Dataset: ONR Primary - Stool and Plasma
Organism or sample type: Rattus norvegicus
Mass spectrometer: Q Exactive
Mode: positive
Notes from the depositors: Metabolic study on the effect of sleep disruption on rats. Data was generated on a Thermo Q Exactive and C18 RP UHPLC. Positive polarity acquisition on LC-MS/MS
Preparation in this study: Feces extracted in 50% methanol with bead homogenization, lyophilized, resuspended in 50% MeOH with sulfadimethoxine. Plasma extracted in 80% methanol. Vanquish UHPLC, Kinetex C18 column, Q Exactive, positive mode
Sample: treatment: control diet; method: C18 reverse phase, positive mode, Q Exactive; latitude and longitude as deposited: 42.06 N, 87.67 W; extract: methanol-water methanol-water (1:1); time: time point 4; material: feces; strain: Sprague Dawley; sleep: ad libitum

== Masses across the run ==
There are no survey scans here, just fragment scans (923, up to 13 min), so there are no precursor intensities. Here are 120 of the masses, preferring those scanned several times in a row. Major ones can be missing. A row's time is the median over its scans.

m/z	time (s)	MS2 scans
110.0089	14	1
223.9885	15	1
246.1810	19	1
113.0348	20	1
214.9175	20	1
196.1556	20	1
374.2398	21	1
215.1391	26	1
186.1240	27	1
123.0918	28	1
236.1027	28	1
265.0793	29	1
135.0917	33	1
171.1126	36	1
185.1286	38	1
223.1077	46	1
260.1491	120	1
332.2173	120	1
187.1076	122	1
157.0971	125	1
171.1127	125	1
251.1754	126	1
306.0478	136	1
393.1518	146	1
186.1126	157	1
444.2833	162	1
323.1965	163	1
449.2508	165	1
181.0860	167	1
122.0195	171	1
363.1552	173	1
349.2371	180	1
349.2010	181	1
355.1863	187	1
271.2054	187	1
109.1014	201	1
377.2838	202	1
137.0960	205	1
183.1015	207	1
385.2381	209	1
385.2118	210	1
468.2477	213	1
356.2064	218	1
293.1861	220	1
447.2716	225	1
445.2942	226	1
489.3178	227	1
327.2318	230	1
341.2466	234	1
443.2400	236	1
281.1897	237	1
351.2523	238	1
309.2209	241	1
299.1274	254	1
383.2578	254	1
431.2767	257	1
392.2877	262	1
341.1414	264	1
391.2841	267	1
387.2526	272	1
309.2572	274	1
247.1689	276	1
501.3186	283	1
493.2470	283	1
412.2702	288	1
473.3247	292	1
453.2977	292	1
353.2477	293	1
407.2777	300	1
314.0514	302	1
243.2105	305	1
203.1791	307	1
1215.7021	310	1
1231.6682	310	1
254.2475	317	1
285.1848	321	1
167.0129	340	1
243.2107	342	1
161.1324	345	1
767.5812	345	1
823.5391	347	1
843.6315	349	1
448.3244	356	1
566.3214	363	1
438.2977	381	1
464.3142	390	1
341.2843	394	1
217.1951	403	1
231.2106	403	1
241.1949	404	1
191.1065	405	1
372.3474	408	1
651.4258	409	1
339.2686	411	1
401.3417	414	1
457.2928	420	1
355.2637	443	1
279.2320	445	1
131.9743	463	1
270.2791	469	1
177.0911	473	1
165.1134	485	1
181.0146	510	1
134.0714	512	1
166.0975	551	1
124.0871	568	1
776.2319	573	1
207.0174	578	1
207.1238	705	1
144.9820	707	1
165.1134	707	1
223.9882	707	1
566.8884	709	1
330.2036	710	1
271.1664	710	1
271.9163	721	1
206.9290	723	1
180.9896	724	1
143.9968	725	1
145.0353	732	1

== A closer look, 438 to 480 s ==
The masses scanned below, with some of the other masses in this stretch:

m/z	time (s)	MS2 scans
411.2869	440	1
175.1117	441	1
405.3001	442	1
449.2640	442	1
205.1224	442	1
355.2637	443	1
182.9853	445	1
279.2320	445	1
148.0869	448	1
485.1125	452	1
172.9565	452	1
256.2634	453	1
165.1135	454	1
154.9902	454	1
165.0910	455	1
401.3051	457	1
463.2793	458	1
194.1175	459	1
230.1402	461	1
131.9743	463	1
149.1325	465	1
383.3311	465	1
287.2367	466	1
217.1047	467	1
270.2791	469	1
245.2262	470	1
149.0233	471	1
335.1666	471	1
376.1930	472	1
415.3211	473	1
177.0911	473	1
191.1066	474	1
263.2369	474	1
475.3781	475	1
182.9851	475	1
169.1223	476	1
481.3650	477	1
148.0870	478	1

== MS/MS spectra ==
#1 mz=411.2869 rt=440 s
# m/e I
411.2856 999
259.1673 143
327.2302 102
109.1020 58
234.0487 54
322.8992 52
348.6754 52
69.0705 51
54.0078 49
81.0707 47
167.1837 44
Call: Tentative composition C25H40NaO3+. This scan alone may not settle the call. Estimated probability 0.78.
Peaks:
  m/z 69.0705 C5H9+
  m/z 81.0707 C6H9+
  m/z 109.1020 C8H13+
  m/z 259.1673 C15H24NaO2+
  m/z 327.2302 C20H32NaO2+ (loss of C5H8O)
  m/z 411.2856 C25H40NaO3+ (precursor)

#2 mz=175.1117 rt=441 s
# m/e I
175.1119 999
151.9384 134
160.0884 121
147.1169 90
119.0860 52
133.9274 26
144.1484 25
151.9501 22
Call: Ion formula C12H15O+; adduct and structure open. Estimated probability 0.99.
Peaks:
  m/z 119.0860 C9H11+ (loss of C3H4O)
  m/z 147.1169 C11H15+ (loss of CO)
  m/z 160.0884 C11H12O+•
  m/z 175.1119 C12H15O+ (precursor)

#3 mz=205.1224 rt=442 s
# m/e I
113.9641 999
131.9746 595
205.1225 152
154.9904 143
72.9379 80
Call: Likely inorganic or metal-containing ion. Estimated probability 0.80.

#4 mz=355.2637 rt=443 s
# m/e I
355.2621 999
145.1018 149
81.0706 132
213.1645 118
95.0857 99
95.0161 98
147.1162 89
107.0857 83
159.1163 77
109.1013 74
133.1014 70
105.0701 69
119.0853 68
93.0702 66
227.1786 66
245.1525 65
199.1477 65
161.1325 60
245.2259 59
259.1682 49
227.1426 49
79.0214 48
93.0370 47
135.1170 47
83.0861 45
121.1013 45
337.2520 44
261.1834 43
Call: Likely formula C24H38O4 ([M+H-2H2O]+, ion C24H35O2+). Estimated probability 0.76.
Peaks:
  m/z 81.0706 C6H9+
  m/z 83.0861 C6H11+
  m/z 93.0702 C7H9+
  m/z 95.0857 C7H11+
  m/z 105.0701 C8H9+
  m/z 107.0857 C8H11+
  m/z 109.1013 C8H13+
  m/z 119.0853 C9H11+
  m/z 121.1013 C9H13+
  m/z 133.1014 C10H13+
  m/z 135.1170 C10H15+
  m/z 145.1018 C11H13+
  m/z 147.1162 C11H15+
  m/z 159.1163 C12H15+
  m/z 161.1325 C12H17+
  m/z 199.1477 C15H19+
  m/z 213.1645 C16H21+
  m/z 355.2621 C24H35O2+ (precursor)

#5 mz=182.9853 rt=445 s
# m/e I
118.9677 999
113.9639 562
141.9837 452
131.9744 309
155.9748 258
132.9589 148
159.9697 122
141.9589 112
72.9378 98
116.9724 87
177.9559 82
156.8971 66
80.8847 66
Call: Likely inorganic or metal-containing ion. Estimated probability 0.80.

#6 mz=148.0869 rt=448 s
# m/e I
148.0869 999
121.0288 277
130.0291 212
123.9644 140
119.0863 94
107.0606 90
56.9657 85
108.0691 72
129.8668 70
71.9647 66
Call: Tentative composition C8H10N3+.

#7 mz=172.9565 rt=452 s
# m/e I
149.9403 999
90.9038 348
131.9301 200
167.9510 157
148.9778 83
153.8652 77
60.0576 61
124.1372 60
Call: Likely inorganic or metal-containing ion. Estimated probability 0.80.

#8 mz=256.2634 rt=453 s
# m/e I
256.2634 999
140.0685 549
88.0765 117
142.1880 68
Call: Likely formula C16H33NO ([M+H]+, ion C16H34NO+).

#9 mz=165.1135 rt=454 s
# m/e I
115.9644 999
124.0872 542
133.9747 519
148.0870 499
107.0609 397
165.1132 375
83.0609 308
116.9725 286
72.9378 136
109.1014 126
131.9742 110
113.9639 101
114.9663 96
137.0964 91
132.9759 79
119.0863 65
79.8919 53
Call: Tentative composition C8H13N4+.

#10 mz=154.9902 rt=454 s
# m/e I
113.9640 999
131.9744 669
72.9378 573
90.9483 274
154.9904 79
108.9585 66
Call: Likely inorganic or metal-containing ion. Estimated probability 0.80.

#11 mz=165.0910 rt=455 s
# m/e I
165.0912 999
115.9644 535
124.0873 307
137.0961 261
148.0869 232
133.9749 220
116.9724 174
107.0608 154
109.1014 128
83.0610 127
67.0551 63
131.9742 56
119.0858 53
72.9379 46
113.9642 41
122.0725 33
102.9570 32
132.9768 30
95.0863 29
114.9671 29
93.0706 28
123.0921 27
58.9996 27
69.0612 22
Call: Tentative composition C10H13O2+.

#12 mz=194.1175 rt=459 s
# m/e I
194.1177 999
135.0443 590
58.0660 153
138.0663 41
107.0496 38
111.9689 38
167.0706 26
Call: [M]+ of C11H16NO2; best candidate, uncertain: (4-carboxyphenyl)methyl-trimethylazanium, C[N+](C)(C)Cc1ccc(C(=O)O)cc1. Estimated probability 0.57.
Peaks:
  m/z 58.0660 C3H8N+
  m/z 107.0496 C7H7O+ (loss of C4H9NO)
  m/z 135.0443 C8H7O2+ (loss of C3H9N)
  m/z 194.1177 C11H16NO2+ (precursor)
Possible structures for C11H16NO2 [M]+ (probability):
  (4-carboxyphenyl)methyl-trimethylazanium, C[N+](C)(C)Cc1ccc(C(=O)O)cc1: 57%
  (3-carboxyphenyl)methyl-trimethylazanium, C[N+](C)(C)Cc1cccc(C(=O)O)c1: 6%
  other: 37%

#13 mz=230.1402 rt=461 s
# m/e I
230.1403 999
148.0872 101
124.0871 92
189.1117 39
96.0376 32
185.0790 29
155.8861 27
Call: Ion formula C12H16N5+; adduct and structure open. This scan alone may not settle the call. Estimated probability 0.97.
Peaks:
  m/z 124.0871 C6H10N3+
  m/z 148.0872 C8H10N3+ (loss of C4H6N2)
  m/z 230.1403 C12H16N5+ (precursor)

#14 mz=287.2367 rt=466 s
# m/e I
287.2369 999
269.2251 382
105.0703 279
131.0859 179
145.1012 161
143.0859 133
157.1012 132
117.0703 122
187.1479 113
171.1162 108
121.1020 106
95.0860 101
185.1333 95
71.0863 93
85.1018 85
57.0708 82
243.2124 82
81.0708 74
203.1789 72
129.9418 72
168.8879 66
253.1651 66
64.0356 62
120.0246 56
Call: Ion formula C20H31O+; adduct and structure open. Estimated probability 1.00.
Peaks:
  m/z 57.0708 C4H9+
  m/z 71.0863 C5H11+
  m/z 81.0708 C6H9+
  m/z 85.1018 C6H13+
  m/z 95.0860 C7H11+
  m/z 105.0703 C8H9+
  m/z 117.0703 C9H9+
  m/z 121.1020 C9H13+
  m/z 131.0859 C10H11+
  m/z 143.0859 C11H11+
  m/z 145.1012 C11H13+
  m/z 157.1012 C12H13+
  m/z 185.1333 C14H17+
  m/z 187.1479 C14H19+
  m/z 203.1789 C15H23+ (loss of C5H8O)
  m/z 287.2369 C20H31O+ (precursor)

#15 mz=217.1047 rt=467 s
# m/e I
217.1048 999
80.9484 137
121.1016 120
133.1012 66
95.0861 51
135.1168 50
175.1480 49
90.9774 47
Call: Likely inorganic or metal-containing ion. This scan alone may not settle the call. Estimated probability 0.78.

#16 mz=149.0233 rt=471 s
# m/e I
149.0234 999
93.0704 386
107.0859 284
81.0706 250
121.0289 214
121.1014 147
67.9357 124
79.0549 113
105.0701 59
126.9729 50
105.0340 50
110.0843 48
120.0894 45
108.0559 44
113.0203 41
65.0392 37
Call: Ion formula C8H5O3+; adduct and structure open.

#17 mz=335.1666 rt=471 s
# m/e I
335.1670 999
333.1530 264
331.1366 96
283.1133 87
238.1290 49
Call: Likely iron adduct ion: FeC18H31O2+. This scan alone may not settle the call. Estimated probability 0.75.

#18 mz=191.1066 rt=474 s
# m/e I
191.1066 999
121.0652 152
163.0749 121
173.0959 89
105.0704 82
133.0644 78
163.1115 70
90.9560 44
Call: Likely formula C12H14O2 ([M+H]+, ion C12H15O2+). Estimated probability 0.77.
Peaks:
  m/z 105.0704 C8H9+ (loss of C4H6O2)
  m/z 121.0652 C8H9O+ (loss of C4H6O)
  m/z 133.0644 C9H9O+ (loss of C3H6O)
  m/z 163.0749 C10H11O2+ (loss of C2H4)
  m/z 163.1115 C11H15O+ (loss of CO)
  m/z 173.0959 C12H13O+ (loss of H2O)
  m/z 191.1066 C12H15O2+ (precursor)
Possible structures for C12H14O2 [M+H]+ (probability):
  1-(4-methyl-2,3-dihydro-1-benzofuran-2-yl)propan-2-one, CC(=O)CC1Cc2c(C)cccc2O1: 17%
  1-(2,5-dimethyl-2,3-dihydro-1-benzofuran-7-yl)ethanone, CC(=O)c1cc(C)cc2c1OC(C)C2: 5%
  CC1=CC=CC(C)(C(=O)C2CC2)C1=O: 3%
  other: 75%

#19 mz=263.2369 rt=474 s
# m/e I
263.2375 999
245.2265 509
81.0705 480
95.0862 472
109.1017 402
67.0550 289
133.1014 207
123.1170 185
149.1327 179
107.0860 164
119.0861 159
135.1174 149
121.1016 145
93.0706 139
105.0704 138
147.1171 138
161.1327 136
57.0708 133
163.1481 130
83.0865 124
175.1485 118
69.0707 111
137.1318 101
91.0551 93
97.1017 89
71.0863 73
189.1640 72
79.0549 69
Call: Ion formula C18H31O+; adduct and structure open. Estimated probability 1.00.
Peaks:
  m/z 57.0708 C4H9+
  m/z 67.0550 C5H7+
  m/z 69.0707 C5H9+
  m/z 71.0863 C5H11+
  m/z 79.0549 C6H7+
  m/z 81.0705 C6H9+
  m/z 83.0865 C6H11+
  m/z 91.0551 C7H7+
  m/z 93.0706 C7H9+
  m/z 95.0862 C7H11+
  m/z 97.1017 C7H13+
  m/z 105.0704 C8H9+
  m/z 107.0860 C8H11+
  m/z 109.1017 C8H13+
  m/z 119.0861 C9H11+
  m/z 121.1016 C9H13+
  m/z 123.1170 C9H15+
  m/z 133.1014 C10H13+
  m/z 135.1174 C10H15+
  m/z 137.1318 C10H17+
  m/z 147.1171 C11H15+
  m/z 149.1327 C11H17+
  m/z 161.1327 C12H17+
  m/z 163.1481 C12H19+
  m/z 175.1485 C13H19+ (loss of C5H12O)
  m/z 189.1640 C14H21+ (loss of C4H10O)
  m/z 245.2265 C18H29+ (loss of H2O)
  m/z 263.2375 C18H31O+ (precursor)

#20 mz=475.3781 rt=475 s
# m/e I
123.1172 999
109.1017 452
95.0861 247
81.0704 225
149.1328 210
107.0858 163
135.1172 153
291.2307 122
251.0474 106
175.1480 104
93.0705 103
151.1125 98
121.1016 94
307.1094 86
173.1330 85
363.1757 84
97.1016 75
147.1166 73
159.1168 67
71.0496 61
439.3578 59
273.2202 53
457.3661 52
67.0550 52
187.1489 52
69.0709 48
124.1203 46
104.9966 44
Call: Ion formula C30H51O4+; adduct and structure open. Estimated probability 0.98.
Peaks:
  m/z 67.0550 C5H7+
  m/z 69.0709 C5H9+
  m/z 71.0496 C4H7O+
  m/z 81.0704 C6H9+
  m/z 93.0705 C7H9+
  m/z 95.0861 C7H11+
  m/z 97.1016 C7H13+
  m/z 107.0858 C8H11+
  m/z 109.1017 C8H13+
  m/z 121.1016 C9H13+
  m/z 123.1172 C9H15+
  m/z 135.1172 C10H15+
  m/z 147.1166 C11H15+
  m/z 149.1328 C11H17+
  m/z 151.1125 C10H15O+
  m/z 159.1168 C12H15+
  m/z 173.1330 C13H17+
  m/z 175.1480 C13H19+
  m/z 187.1489 C14H19+
  m/z 439.3578 C30H47O2+ (loss of 2 H2O)

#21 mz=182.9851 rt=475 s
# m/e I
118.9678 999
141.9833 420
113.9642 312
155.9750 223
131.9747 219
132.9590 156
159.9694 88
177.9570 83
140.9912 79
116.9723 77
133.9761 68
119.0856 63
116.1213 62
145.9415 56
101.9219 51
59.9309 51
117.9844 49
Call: Likely inorganic or metal-containing ion. Estimated probability 0.80.

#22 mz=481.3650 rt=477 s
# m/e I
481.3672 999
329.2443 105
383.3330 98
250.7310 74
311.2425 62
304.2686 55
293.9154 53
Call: Tentative composition C30H50NaO3+. This scan alone may not settle the call.

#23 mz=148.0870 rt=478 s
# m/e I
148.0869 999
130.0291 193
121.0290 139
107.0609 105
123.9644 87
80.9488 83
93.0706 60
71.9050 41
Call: Tentative composition C8H10N3+. This scan alone may not settle the call.

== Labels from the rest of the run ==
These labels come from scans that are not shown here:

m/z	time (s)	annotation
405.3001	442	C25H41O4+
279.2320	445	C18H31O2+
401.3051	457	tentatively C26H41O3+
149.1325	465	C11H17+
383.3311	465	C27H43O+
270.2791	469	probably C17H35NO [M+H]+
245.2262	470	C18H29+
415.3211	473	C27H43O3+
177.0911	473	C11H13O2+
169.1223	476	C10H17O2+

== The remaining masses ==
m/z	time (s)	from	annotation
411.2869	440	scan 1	tentatively C25H40NaO3+
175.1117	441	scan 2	C12H15O+
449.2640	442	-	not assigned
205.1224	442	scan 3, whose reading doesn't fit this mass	not assigned
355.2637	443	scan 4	probably C24H38O4 [M+H-2H2O]+
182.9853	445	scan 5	probably an inorganic or metal-containing ion
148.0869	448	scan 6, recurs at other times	tentatively C8H10N3+ (perhaps background, or a peak's tail)
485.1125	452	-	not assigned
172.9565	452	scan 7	probably an inorganic or metal-containing ion
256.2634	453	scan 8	probably C16H33NO [M+H]+
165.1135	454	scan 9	tentatively C8H13N4+
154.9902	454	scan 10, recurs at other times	probably an inorganic or metal-containing ion (perhaps background, or a peak's tail)
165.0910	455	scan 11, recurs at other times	tentatively C10H13O2+ (perhaps background, or a peak's tail)
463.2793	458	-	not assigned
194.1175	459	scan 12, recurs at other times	tentatively (4-carboxyphenyl)methyl-trimethylazanium, C11H16NO2 [M]+, usually a lab contaminant (perhaps background, or a peak's tail)
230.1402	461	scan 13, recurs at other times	probably C12H16N5+ (perhaps background, or a peak's tail)
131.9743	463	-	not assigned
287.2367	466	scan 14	C20H31O+
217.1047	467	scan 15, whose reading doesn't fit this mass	not assigned
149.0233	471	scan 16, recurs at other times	probably C8H5O3+ (perhaps background, or a peak's tail)
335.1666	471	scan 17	probably an iron adduct ion
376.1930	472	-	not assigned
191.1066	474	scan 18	probably C12H14O2 [M+H]+
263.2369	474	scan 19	C18H31O+
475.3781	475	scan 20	C30H51O4+
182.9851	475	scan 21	probably an inorganic or metal-containing ion
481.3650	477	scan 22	tentatively C30H50NaO3+
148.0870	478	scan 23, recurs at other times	tentatively C8H10N3+ (perhaps background, or a peak's tail)